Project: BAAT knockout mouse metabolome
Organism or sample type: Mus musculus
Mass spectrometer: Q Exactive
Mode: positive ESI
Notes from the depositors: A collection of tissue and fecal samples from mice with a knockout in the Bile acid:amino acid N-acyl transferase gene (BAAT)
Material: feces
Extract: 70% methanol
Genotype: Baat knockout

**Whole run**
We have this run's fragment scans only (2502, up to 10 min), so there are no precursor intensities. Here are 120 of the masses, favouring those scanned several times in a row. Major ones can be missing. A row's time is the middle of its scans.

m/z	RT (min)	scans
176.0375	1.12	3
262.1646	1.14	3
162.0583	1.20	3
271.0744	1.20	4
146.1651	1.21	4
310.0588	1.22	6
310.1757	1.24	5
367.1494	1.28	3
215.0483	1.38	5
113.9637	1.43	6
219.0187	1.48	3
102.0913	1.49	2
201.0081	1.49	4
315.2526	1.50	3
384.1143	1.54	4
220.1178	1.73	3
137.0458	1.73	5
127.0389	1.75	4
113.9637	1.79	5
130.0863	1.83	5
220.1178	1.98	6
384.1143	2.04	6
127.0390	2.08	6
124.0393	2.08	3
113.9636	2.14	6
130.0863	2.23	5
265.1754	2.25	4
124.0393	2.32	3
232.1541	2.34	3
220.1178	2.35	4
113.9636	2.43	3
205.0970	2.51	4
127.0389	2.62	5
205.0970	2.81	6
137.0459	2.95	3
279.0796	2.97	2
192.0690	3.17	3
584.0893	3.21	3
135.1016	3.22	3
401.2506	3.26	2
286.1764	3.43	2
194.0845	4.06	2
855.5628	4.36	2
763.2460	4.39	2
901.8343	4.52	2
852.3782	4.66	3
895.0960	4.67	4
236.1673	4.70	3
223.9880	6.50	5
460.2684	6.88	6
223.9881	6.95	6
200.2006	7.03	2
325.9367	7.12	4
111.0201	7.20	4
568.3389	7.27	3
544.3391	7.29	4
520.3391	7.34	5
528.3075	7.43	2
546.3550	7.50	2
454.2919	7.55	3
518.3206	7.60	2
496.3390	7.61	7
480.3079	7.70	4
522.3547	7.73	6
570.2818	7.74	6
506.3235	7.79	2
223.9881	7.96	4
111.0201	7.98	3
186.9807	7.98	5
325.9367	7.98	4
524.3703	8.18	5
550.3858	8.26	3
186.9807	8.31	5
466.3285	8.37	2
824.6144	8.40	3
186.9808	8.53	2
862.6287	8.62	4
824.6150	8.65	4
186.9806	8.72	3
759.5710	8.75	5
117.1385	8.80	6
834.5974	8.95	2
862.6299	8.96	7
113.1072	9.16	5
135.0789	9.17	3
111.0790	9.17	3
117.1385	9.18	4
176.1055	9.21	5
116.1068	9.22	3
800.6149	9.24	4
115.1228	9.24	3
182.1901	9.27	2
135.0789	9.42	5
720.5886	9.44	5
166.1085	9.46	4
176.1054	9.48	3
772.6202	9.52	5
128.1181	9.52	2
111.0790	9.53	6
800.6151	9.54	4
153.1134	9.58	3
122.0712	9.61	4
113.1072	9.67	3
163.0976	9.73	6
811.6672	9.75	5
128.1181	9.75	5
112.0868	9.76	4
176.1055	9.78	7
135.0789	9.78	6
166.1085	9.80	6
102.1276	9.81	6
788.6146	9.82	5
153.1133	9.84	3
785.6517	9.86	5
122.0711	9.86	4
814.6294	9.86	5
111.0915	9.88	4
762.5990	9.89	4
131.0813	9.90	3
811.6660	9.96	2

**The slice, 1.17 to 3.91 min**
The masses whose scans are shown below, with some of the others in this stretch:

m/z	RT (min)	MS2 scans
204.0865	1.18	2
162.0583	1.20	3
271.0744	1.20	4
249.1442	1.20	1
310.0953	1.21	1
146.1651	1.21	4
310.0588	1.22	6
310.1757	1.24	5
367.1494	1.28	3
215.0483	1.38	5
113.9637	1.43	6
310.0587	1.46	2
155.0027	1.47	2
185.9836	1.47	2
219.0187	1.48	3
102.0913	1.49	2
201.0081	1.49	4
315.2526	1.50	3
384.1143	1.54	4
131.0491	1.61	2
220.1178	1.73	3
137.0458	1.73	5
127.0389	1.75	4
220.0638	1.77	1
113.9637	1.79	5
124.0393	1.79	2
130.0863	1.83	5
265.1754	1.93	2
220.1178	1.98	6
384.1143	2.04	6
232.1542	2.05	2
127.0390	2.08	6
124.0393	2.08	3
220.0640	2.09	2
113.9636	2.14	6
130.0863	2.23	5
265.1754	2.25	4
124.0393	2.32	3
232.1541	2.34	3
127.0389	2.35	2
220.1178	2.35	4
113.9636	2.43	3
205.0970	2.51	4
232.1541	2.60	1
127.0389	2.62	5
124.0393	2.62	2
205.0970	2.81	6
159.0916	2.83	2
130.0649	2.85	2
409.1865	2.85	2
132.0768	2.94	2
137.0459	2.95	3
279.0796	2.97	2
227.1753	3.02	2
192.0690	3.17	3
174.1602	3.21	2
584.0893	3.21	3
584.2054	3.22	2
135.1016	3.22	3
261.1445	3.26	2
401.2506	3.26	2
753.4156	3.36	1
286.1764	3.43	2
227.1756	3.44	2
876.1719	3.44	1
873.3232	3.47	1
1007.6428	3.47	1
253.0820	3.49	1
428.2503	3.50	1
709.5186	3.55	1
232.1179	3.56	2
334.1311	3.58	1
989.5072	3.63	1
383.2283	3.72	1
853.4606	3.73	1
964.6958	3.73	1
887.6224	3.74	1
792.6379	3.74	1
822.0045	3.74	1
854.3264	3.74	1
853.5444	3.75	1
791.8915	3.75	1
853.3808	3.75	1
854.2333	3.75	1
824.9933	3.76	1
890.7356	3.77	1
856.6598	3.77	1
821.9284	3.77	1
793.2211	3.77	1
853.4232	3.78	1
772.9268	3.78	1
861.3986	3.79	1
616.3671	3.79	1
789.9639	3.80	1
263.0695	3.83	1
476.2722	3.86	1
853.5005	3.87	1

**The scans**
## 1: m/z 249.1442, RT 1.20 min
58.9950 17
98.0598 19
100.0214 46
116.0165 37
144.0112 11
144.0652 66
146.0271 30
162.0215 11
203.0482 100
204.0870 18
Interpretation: Tentative composition C10H21N2O5+. This ion alone may not settle the call. Much of the strong signal is not assigned to this ion.

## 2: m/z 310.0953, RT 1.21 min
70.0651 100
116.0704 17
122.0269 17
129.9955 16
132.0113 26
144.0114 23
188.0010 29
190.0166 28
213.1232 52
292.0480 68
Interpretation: Small ions: 116.0704 C5H10NO2+, 70.0651 C4H8N+. Often a marker: 70.0651 (proline immonium); isomers are possible.

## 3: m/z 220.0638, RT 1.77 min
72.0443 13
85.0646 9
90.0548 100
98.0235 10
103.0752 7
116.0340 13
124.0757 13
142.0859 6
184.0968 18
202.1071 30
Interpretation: Tentative composition C8H14NO4S+. The call may need more than this one scan. (p = 0.69).
Assigned peaks: 72.0443 C3H6NO+; 85.0646 C5H9O+; 90.0548 C3H8NO2+; 98.0235 C4H4NO2+; 103.0752 C5H11O2+; 116.0340 C4H6NO3+; 124.0757 C7H10NO+ (loss of CH4O3S); 142.0859 C7H12NO2+ (loss of CH2O2S)

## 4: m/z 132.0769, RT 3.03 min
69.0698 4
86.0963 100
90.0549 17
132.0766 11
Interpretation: The ion is C4H10N3O2+. Much of the strong signal is not assigned to this ion.

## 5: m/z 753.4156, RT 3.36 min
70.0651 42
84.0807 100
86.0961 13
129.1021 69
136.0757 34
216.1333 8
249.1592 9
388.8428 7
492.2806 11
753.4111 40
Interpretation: Small ions: 86.0961 C5H12N+, 84.0807 C5H10N+, 70.0651 C4H8N+. Often a marker: 84.0807 (lysine or pipecolate immonium), 70.0651 (proline immonium); isomers are possible. Candidate ion formulas, none certain: C38H61N2O13+ 0.15.

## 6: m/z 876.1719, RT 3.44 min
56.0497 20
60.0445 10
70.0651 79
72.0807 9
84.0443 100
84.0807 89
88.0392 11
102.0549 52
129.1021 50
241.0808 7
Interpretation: Small ions: 102.0549 C4H8NO2+, 88.0392 C3H6NO2+, 84.0807 C5H10N+, 84.0443 C4H6NO+, 72.0807 C4H10N+, 70.0651 C4H8N+, 60.0445 C2H6NO+, 56.0497 C3H6N+. Often a marker: 84.0807 (lysine or pipecolate immonium), 84.0443 (glutamate or glutamine fragment), 70.0651 (proline immonium); isomers are possible.

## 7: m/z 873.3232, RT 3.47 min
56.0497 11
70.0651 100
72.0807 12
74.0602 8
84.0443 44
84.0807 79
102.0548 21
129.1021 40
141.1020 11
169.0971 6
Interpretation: Small ions: 169.0971 C8H13N2O2+, 141.1020 C7H13N2O+, 102.0548 C4H8NO2+, 84.0807 C5H10N+, 84.0443 C4H6NO+, 74.0602 C3H8NO+, 72.0807 C4H10N+, 70.0651 C4H8N+, 56.0497 C3H6N+. Often a marker: 84.0807 (lysine or pipecolate immonium), 84.0443 (glutamate or glutamine fragment), 70.0651 (proline immonium); isomers are possible.

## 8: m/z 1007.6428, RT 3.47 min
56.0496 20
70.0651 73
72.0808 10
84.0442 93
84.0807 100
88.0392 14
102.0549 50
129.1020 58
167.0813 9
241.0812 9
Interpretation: Small ions: 167.0813 C8H11N2O2+, 102.0549 C4H8NO2+, 88.0392 C3H6NO2+, 84.0807 C5H10N+, 84.0442 C4H6NO+, 72.0808 C4H10N+, 70.0651 C4H8N+, 56.0496 C3H6N+. Often a marker: 84.0807 (lysine or pipecolate immonium), 84.0442 (glutamate or glutamine fragment), 70.0651 (proline immonium); isomers are possible.

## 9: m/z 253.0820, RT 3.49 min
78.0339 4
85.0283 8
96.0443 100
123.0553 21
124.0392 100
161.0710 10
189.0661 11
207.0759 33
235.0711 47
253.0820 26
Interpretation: Likely 2-(pyridine-2-carbonylamino)pentanedioic acid, O=C(O)CCC(NC(=O)c1ccccn1)C(=O)O (C11H12N2O5, [M+H]+). (p = 0.74).
Assigned peaks: 78.0339 C5H4N+ from *c1ccccn1; 85.0283 C4H5O2+; 96.0443 C5H6NO+; 123.0553 C6H7N2O+ from *NC(=O)c1ccccn1; 124.0392 C6H6NO2+; 161.0710 C9H9N2O+ (loss of C2H4O4); 189.0661 C10H9N2O2+ (loss of CH2O2 + H2O); 207.0759 C10H11N2O3+ (loss of CH2O2); 235.0711 C11H11N2O4+ (loss of H2O); 253.0820 C11H13N2O5+ (precursor)
Candidates for C11H12N2O5 [M+H]+, with the chance of each: 2-(pyridine-2-carbonylamino)pentanedioic acid, O=C(O)CCC(NC(=O)c1ccccn1)C(=O)O, p=74%; something else, p=26%

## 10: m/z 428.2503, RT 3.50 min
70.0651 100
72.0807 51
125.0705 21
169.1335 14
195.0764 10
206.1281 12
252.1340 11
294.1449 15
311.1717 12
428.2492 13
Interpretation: Likely formula C19H33N5O6 ([M+H]+, ion C19H34N5O6+). (p = 0.89).
Assigned peaks: 70.0651 C4H8N+; 72.0807 C4H10N+; 125.0705 C6H9N2O+; 169.1335 C9H17N2O+; 195.0764 C9H11N2O3+; 206.1281 C11H16N3O+; 252.1340 C12H18N3O3+; 294.1449 C14H20N3O4+; 311.1717 C14H23N4O4+; 428.2492 C19H34N5O6+ (precursor)
Candidates for C19H33N5O6 [M+H]+, with the chance of each: CC(C)C(NC(=O)C(NC(=O)C1CCCN1C(=O)C(N)CC(N)=O)C(C)C)C(=O)O (in silico), p=17%; something else, p=83%

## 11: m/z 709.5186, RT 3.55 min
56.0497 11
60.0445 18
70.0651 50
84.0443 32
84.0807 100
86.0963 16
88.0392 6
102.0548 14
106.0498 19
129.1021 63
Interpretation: Small ions: 106.0498 C3H8NO3+, 102.0548 C4H8NO2+, 88.0392 C3H6NO2+, 86.0963 C5H12N+, 84.0807 C5H10N+, 84.0443 C4H6NO+, 70.0651 C4H8N+, 60.0445 C2H6NO+, 56.0497 C3H6N+. Often a marker: 86.0963 (leucine or isoleucine immonium), 84.0807 (lysine or pipecolate immonium), 84.0443 (glutamate or glutamine fragment); isomers are possible.

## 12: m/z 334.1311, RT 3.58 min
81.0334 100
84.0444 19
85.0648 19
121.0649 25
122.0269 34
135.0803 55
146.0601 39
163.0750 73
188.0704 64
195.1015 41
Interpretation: Tentative composition C14H24NO6S+. This ion alone may not settle the call. (p = 0.88).
Assigned peaks: 81.0334 C5H5O+; 84.0444 C4H6NO+; 85.0648 C5H9O+; 121.0649 C8H9O+; 122.0269 C3H8NO2S+; 135.0803 C9H11O+; 146.0601 C9H8NO+; 163.0750 C10H11O2+; 188.0704 C11H10NO2+; 195.1015 C11H15O3+

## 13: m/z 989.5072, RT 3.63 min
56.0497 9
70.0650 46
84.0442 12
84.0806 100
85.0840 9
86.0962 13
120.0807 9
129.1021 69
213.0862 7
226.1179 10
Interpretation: Small ions: 86.0962 C5H12N+, 84.0806 C5H10N+, 84.0442 C4H6NO+, 70.0650 C4H8N+, 56.0497 C3H6N+. Often a marker: 84.0806 (lysine or pipecolate immonium), 70.0650 (proline immonium); isomers are possible.

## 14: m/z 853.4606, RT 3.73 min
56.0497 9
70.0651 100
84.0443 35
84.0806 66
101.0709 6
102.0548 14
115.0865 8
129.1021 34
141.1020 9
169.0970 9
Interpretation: Small ions: 169.0970 C8H13N2O2+, 141.1020 C7H13N2O+, 115.0865 C5H11N2O+, 102.0548 C4H8NO2+, 101.0709 C4H9N2O+, 84.0806 C5H10N+, 84.0443 C4H6NO+, 70.0651 C4H8N+, 56.0497 C3H6N+. Often a marker: 84.0806 (lysine or pipecolate immonium), 84.0443 (glutamate or glutamine fragment), 70.0651 (proline immonium); isomers are possible.

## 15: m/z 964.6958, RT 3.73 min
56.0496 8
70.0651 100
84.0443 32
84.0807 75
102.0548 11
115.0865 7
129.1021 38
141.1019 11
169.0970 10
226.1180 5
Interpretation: Small ions: 169.0970 C8H13N2O2+, 141.1019 C7H13N2O+, 115.0865 C5H11N2O+, 102.0548 C4H8NO2+, 84.0807 C5H10N+, 84.0443 C4H6NO+, 70.0651 C4H8N+, 56.0496 C3H6N+. Often a marker: 84.0807 (lysine or pipecolate immonium), 84.0443 (glutamate or glutamine fragment), 70.0651 (proline immonium); isomers are possible.

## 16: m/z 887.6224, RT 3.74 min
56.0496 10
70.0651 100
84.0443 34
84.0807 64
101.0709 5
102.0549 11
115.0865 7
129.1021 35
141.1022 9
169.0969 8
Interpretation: Small ions: 169.0969 C8H13N2O2+, 141.1022 C7H13N2O+, 115.0865 C5H11N2O+, 102.0549 C4H8NO2+, 84.0807 C5H10N+, 84.0443 C4H6NO+, 70.0651 C4H8N+, 56.0496 C3H6N+. Often a marker: 84.0807 (lysine or pipecolate immonium), 84.0443 (glutamate or glutamine fragment), 70.0651 (proline immonium); isomers are possible.

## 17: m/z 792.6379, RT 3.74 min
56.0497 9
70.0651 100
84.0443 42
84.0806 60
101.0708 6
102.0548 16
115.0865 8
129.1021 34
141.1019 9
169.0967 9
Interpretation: Small ions: 169.0967 C8H13N2O2+, 141.1019 C7H13N2O+, 115.0865 C5H11N2O+, 102.0548 C4H8NO2+, 101.0708 C4H9N2O+, 84.0806 C5H10N+, 84.0443 C4H6NO+, 70.0651 C4H8N+, 56.0497 C3H6N+. Often a marker: 84.0806 (lysine or pipecolate immonium), 84.0443 (glutamate or glutamine fragment), 70.0651 (proline immonium); isomers are possible.

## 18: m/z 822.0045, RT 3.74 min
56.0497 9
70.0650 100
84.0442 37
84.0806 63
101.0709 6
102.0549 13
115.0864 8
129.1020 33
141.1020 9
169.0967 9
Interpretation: Small ions: 169.0967 C8H13N2O2+, 141.1020 C7H13N2O+, 115.0864 C5H11N2O+, 102.0549 C4H8NO2+, 101.0709 C4H9N2O+, 84.0806 C5H10N+, 84.0442 C4H6NO+, 70.0650 C4H8N+, 56.0497 C3H6N+. Often a marker: 84.0806 (lysine or pipecolate immonium), 84.0442 (glutamate or glutamine fragment), 70.0650 (proline immonium); isomers are possible.

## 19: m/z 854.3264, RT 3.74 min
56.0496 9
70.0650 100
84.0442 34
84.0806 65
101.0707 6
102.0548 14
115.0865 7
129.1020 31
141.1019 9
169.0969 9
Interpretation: Small ions: 169.0969 C8H13N2O2+, 141.1019 C7H13N2O+, 115.0865 C5H11N2O+, 102.0548 C4H8NO2+, 101.0707 C4H9N2O+, 84.0806 C5H10N+, 84.0442 C4H6NO+, 70.0650 C4H8N+, 56.0496 C3H6N+. Often a marker: 84.0806 (lysine or pipecolate immonium), 84.0442 (glutamate or glutamine fragment), 70.0650 (proline immonium); isomers are possible.

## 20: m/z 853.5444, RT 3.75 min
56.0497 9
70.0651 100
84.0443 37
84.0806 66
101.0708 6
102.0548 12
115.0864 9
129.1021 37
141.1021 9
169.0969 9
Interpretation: Small ions: 169.0969 C8H13N2O2+, 141.1021 C7H13N2O+, 115.0864 C5H11N2O+, 102.0548 C4H8NO2+, 101.0708 C4H9N2O+, 84.0806 C5H10N+, 84.0443 C4H6NO+, 70.0651 C4H8N+, 56.0497 C3H6N+. Often a marker: 84.0806 (lysine or pipecolate immonium), 84.0443 (glutamate or glutamine fragment), 70.0651 (proline immonium); isomers are possible.

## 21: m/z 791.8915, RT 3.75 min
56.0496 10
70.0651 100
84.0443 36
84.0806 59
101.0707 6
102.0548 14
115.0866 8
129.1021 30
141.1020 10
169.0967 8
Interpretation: Small ions: 169.0967 C8H13N2O2+, 141.1020 C7H13N2O+, 115.0866 C5H11N2O+, 102.0548 C4H8NO2+, 101.0707 C4H9N2O+, 84.0806 C5H10N+, 84.0443 C4H6NO+, 70.0651 C4H8N+, 56.0496 C3H6N+. Often a marker: 84.0806 (lysine or pipecolate immonium), 84.0443 (glutamate or glutamine fragment), 70.0651 (proline immonium); isomers are possible.

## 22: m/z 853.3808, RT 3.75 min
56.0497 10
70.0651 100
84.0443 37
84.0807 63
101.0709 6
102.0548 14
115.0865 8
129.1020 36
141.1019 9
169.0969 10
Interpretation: Small ions: 169.0969 C8H13N2O2+, 141.1019 C7H13N2O+, 115.0865 C5H11N2O+, 102.0548 C4H8NO2+, 101.0709 C4H9N2O+, 84.0807 C5H10N+, 84.0443 C4H6NO+, 70.0651 C4H8N+, 56.0497 C3H6N+. Often a marker: 84.0807 (lysine or pipecolate immonium), 84.0443 (glutamate or glutamine fragment), 70.0651 (proline immonium); isomers are possible.

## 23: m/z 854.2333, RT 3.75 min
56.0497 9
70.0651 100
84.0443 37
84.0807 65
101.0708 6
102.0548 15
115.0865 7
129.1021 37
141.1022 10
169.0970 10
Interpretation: Small ions: 169.0970 C8H13N2O2+, 141.1022 C7H13N2O+, 115.0865 C5H11N2O+, 102.0548 C4H8NO2+, 101.0708 C4H9N2O+, 84.0807 C5H10N+, 84.0443 C4H6NO+, 70.0651 C4H8N+, 56.0497 C3H6N+. Often a marker: 84.0807 (lysine or pipecolate immonium), 84.0443 (glutamate or glutamine fragment), 70.0651 (proline immonium); isomers are possible.

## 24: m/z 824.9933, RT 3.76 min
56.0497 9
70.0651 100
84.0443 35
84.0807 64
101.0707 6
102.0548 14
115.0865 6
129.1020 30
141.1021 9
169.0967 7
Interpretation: Small ions: 169.0967 C8H13N2O2+, 141.1021 C7H13N2O+, 115.0865 C5H11N2O+, 102.0548 C4H8NO2+, 101.0707 C4H9N2O+, 84.0807 C5H10N+, 84.0443 C4H6NO+, 70.0651 C4H8N+, 56.0497 C3H6N+. Often a marker: 84.0807 (lysine or pipecolate immonium), 84.0443 (glutamate or glutamine fragment), 70.0651 (proline immonium); isomers are possible.

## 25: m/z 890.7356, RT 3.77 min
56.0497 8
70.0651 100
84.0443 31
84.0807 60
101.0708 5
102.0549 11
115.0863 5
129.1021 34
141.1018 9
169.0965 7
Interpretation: Small ions: 141.1018 C7H13N2O+, 115.0863 C5H11N2O+, 102.0549 C4H8NO2+, 101.0708 C4H9N2O+, 84.0807 C5H10N+, 84.0443 C4H6NO+, 70.0651 C4H8N+, 56.0497 C3H6N+. Often a marker: 84.0807 (lysine or pipecolate immonium), 84.0443 (glutamate or glutamine fragment), 70.0651 (proline immonium); isomers are possible.

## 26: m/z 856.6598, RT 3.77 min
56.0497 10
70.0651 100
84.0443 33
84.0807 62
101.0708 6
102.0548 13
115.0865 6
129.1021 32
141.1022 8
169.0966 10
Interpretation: Small ions: 169.0966 C8H13N2O2+, 141.1022 C7H13N2O+, 115.0865 C5H11N2O+, 102.0548 C4H8NO2+, 101.0708 C4H9N2O+, 84.0807 C5H10N+, 84.0443 C4H6NO+, 70.0651 C4H8N+, 56.0497 C3H6N+. Often a marker: 84.0807 (lysine or pipecolate immonium), 84.0443 (glutamate or glutamine fragment), 70.0651 (proline immonium); isomers are possible.

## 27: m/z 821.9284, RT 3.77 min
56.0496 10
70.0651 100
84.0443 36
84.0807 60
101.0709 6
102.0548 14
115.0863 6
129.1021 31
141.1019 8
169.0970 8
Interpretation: Small ions: 169.0970 C8H13N2O2+, 141.1019 C7H13N2O+, 115.0863 C5H11N2O+, 102.0548 C4H8NO2+, 101.0709 C4H9N2O+, 84.0807 C5H10N+, 84.0443 C4H6NO+, 70.0651 C4H8N+, 56.0496 C3H6N+. Often a marker: 84.0807 (lysine or pipecolate immonium), 84.0443 (glutamate or glutamine fragment), 70.0651 (proline immonium); isomers are possible.

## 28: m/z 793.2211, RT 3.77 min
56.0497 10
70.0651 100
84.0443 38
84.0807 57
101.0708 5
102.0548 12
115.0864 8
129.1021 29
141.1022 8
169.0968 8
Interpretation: Small ions: 169.0968 C8H13N2O2+, 141.1022 C7H13N2O+, 115.0864 C5H11N2O+, 102.0548 C4H8NO2+, 101.0708 C4H9N2O+, 84.0807 C5H10N+, 84.0443 C4H6NO+, 70.0651 C4H8N+, 56.0497 C3H6N+. Often a marker: 84.0807 (lysine or pipecolate immonium), 84.0443 (glutamate or glutamine fragment), 70.0651 (proline immonium); isomers are possible.

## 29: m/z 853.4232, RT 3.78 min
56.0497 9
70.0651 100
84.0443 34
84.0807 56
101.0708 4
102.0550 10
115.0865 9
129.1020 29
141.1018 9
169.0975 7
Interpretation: Small ions: 141.1018 C7H13N2O+, 115.0865 C5H11N2O+, 102.0550 C4H8NO2+, 84.0807 C5H10N+, 84.0443 C4H6NO+, 70.0651 C4H8N+, 56.0497 C3H6N+. Often a marker: 84.0807 (lysine or pipecolate immonium), 84.0443 (glutamate or glutamine fragment), 70.0651 (proline immonium); isomers are possible.

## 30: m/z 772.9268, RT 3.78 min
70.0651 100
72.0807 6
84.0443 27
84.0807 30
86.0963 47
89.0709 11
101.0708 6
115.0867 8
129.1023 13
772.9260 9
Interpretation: Small ions: 115.0867 C5H11N2O+, 101.0708 C4H9N2O+, 89.0709 C3H9N2O+, 86.0963 C5H12N+, 84.0807 C5H10N+, 84.0443 C4H6NO+, 72.0807 C4H10N+, 70.0651 C4H8N+. Often a marker: 86.0963 (leucine or isoleucine immonium), 84.0807 (lysine or pipecolate immonium), 84.0443 (glutamate or glutamine fragment); isomers are possible.

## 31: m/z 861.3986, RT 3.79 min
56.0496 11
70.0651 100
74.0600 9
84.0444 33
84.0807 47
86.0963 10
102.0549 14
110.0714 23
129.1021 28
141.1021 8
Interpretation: Small ions: 141.1021 C7H13N2O+, 110.0714 C5H8N3+, 102.0549 C4H8NO2+, 86.0963 C5H12N+, 84.0807 C5H10N+, 84.0444 C4H6NO+, 74.0600 C3H8NO+, 70.0651 C4H8N+, 56.0496 C3H6N+. Often a marker: 110.0714 (histidine immonium), 84.0807 (lysine or pipecolate immonium), 84.0444 (glutamate or glutamine fragment); isomers are possible.

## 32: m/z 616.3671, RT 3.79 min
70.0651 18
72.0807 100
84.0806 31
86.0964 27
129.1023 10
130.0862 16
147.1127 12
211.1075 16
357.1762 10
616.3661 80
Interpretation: Small ions: 147.1127 C6H15N2O2+, 130.0862 C6H12NO2+, 86.0964 C5H12N+, 84.0806 C5H10N+, 72.0807 C4H10N+, 70.0651 C4H8N+. Often a marker: 86.0964 (leucine or isoleucine immonium), 84.0806 (lysine or pipecolate immonium), 70.0651 (proline immonium); isomers are possible.

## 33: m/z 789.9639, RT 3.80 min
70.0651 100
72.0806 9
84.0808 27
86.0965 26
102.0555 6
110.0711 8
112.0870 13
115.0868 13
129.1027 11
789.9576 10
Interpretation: Small ions: 115.0868 C5H11N2O+, 112.0870 C5H10N3+, 110.0711 C5H8N3+, 86.0965 C5H12N+, 84.0808 C5H10N+, 72.0806 C4H10N+, 70.0651 C4H8N+. Often a marker: 86.0965 (leucine or isoleucine immonium), 84.0808 (lysine or pipecolate immonium), 70.0651 (proline immonium); isomers are possible.

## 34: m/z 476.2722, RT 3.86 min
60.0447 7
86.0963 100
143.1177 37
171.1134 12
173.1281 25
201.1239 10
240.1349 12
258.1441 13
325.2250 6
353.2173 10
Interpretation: Likely formula C20H37N5O8 ([M+H]+, ion C20H38N5O8+). (p = 0.85).
Assigned peaks: 60.0447 C2H6NO+; 86.0963 C5H12N+; 143.1177 C7H15N2O+; 171.1134 C8H15N2O2+; 173.1281 C8H17N2O2+; 201.1239 C9H17N2O3+; 258.1441 C11H20N3O4+

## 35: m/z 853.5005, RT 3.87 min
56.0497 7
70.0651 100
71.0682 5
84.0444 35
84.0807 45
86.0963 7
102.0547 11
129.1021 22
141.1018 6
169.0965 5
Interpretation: Small ions: 141.1018 C7H13N2O+, 102.0547 C4H8NO2+, 86.0963 C5H12N+, 84.0807 C5H10N+, 84.0444 C4H6NO+, 70.0651 C4H8N+, 56.0497 C3H6N+. Often a marker: 84.0807 (lysine or pipecolate immonium), 84.0444 (glutamate or glutamine fragment), 70.0651 (proline immonium); isomers are possible.

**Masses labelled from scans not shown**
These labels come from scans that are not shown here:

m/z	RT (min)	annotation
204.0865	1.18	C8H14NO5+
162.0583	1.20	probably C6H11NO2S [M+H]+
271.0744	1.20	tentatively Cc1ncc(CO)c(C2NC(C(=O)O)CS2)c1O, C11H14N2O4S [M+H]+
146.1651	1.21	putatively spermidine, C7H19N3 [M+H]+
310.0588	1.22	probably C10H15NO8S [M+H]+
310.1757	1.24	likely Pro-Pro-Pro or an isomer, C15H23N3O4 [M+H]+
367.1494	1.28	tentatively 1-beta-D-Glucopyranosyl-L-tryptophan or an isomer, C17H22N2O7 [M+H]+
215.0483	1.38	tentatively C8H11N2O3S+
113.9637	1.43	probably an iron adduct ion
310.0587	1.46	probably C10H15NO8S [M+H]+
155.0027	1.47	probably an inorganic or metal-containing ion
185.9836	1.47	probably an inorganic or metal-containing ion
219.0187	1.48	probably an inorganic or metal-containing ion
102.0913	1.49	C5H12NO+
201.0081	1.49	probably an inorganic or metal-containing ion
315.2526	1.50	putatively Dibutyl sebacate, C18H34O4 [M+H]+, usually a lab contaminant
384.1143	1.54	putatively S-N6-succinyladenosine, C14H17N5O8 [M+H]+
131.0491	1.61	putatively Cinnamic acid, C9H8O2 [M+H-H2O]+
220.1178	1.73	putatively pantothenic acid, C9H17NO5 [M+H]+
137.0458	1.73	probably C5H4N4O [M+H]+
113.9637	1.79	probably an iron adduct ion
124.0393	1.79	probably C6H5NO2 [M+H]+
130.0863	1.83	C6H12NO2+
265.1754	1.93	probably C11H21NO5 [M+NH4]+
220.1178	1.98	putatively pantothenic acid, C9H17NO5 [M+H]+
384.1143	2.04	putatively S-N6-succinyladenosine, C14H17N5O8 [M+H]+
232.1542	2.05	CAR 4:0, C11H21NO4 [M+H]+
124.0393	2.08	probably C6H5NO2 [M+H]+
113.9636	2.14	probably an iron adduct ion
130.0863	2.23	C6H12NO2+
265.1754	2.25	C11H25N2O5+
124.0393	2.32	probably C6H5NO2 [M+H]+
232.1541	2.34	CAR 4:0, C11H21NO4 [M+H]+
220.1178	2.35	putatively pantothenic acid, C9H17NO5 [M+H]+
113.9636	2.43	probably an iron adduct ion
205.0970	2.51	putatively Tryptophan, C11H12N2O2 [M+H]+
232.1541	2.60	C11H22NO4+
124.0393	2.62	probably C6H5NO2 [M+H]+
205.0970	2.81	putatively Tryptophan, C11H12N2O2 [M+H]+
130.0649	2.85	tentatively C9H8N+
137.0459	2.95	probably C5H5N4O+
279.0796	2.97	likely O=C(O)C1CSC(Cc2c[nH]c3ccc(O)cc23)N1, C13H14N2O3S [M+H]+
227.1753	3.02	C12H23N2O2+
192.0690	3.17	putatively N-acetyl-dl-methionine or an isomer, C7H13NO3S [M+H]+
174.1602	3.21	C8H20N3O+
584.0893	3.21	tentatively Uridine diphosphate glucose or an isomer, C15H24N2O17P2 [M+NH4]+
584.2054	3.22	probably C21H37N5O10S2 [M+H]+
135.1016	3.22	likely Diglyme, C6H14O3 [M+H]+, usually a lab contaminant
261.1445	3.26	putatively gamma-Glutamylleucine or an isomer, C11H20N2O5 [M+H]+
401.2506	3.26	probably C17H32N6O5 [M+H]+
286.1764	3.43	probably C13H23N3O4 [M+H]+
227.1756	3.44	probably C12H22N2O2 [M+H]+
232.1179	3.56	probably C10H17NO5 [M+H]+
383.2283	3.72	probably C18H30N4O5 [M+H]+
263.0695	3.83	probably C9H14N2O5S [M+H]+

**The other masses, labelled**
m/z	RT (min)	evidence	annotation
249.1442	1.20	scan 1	tentatively C10H21N2O5+ (the spectrum may be mixed)
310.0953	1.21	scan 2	unknown
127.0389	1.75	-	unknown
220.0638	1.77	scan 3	tentatively C8H14NO4S+
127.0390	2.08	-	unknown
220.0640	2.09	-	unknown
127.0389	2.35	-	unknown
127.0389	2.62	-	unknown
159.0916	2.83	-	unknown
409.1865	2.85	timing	probably [2M+H]+ of the molecule that gives 205.0970 (putatively Tryptophan)
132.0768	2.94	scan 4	probably C4H10N3O2+ (the spectrum may be mixed)
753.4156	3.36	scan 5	unknown
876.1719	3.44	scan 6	unknown
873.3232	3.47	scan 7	unknown
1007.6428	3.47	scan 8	unknown
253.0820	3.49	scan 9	likely 2-(pyridine-2-carbonylamino)pentanedioic acid, C11H12N2O5 [M+H]+
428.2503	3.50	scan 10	probably C19H33N5O6 [M+H]+
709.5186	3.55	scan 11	unknown
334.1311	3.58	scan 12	tentatively C14H24NO6S+
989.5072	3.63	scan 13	unknown
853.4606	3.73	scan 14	unknown
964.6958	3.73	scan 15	unknown
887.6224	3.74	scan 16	unknown
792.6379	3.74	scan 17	unknown
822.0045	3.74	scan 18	unknown
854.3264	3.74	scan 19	unknown
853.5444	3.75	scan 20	unknown
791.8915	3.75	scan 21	unknown
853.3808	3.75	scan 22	unknown
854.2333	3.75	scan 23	unknown
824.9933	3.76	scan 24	unknown
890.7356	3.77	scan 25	unknown
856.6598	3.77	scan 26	unknown
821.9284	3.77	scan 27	unknown
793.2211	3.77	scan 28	unknown
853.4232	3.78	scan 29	unknown
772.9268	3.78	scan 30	unknown
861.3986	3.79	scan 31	unknown
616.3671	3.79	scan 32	unknown
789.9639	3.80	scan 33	unknown
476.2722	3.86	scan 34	probably C20H37N5O8 [M+H]+
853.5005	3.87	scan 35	unknown

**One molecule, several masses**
- At 2.81 min, 2 masses probably come from one molecule, putatively Tryptophan (C11H12N2O2): 205.0970 [M+H]+ and 409.1865 [2M+H]+.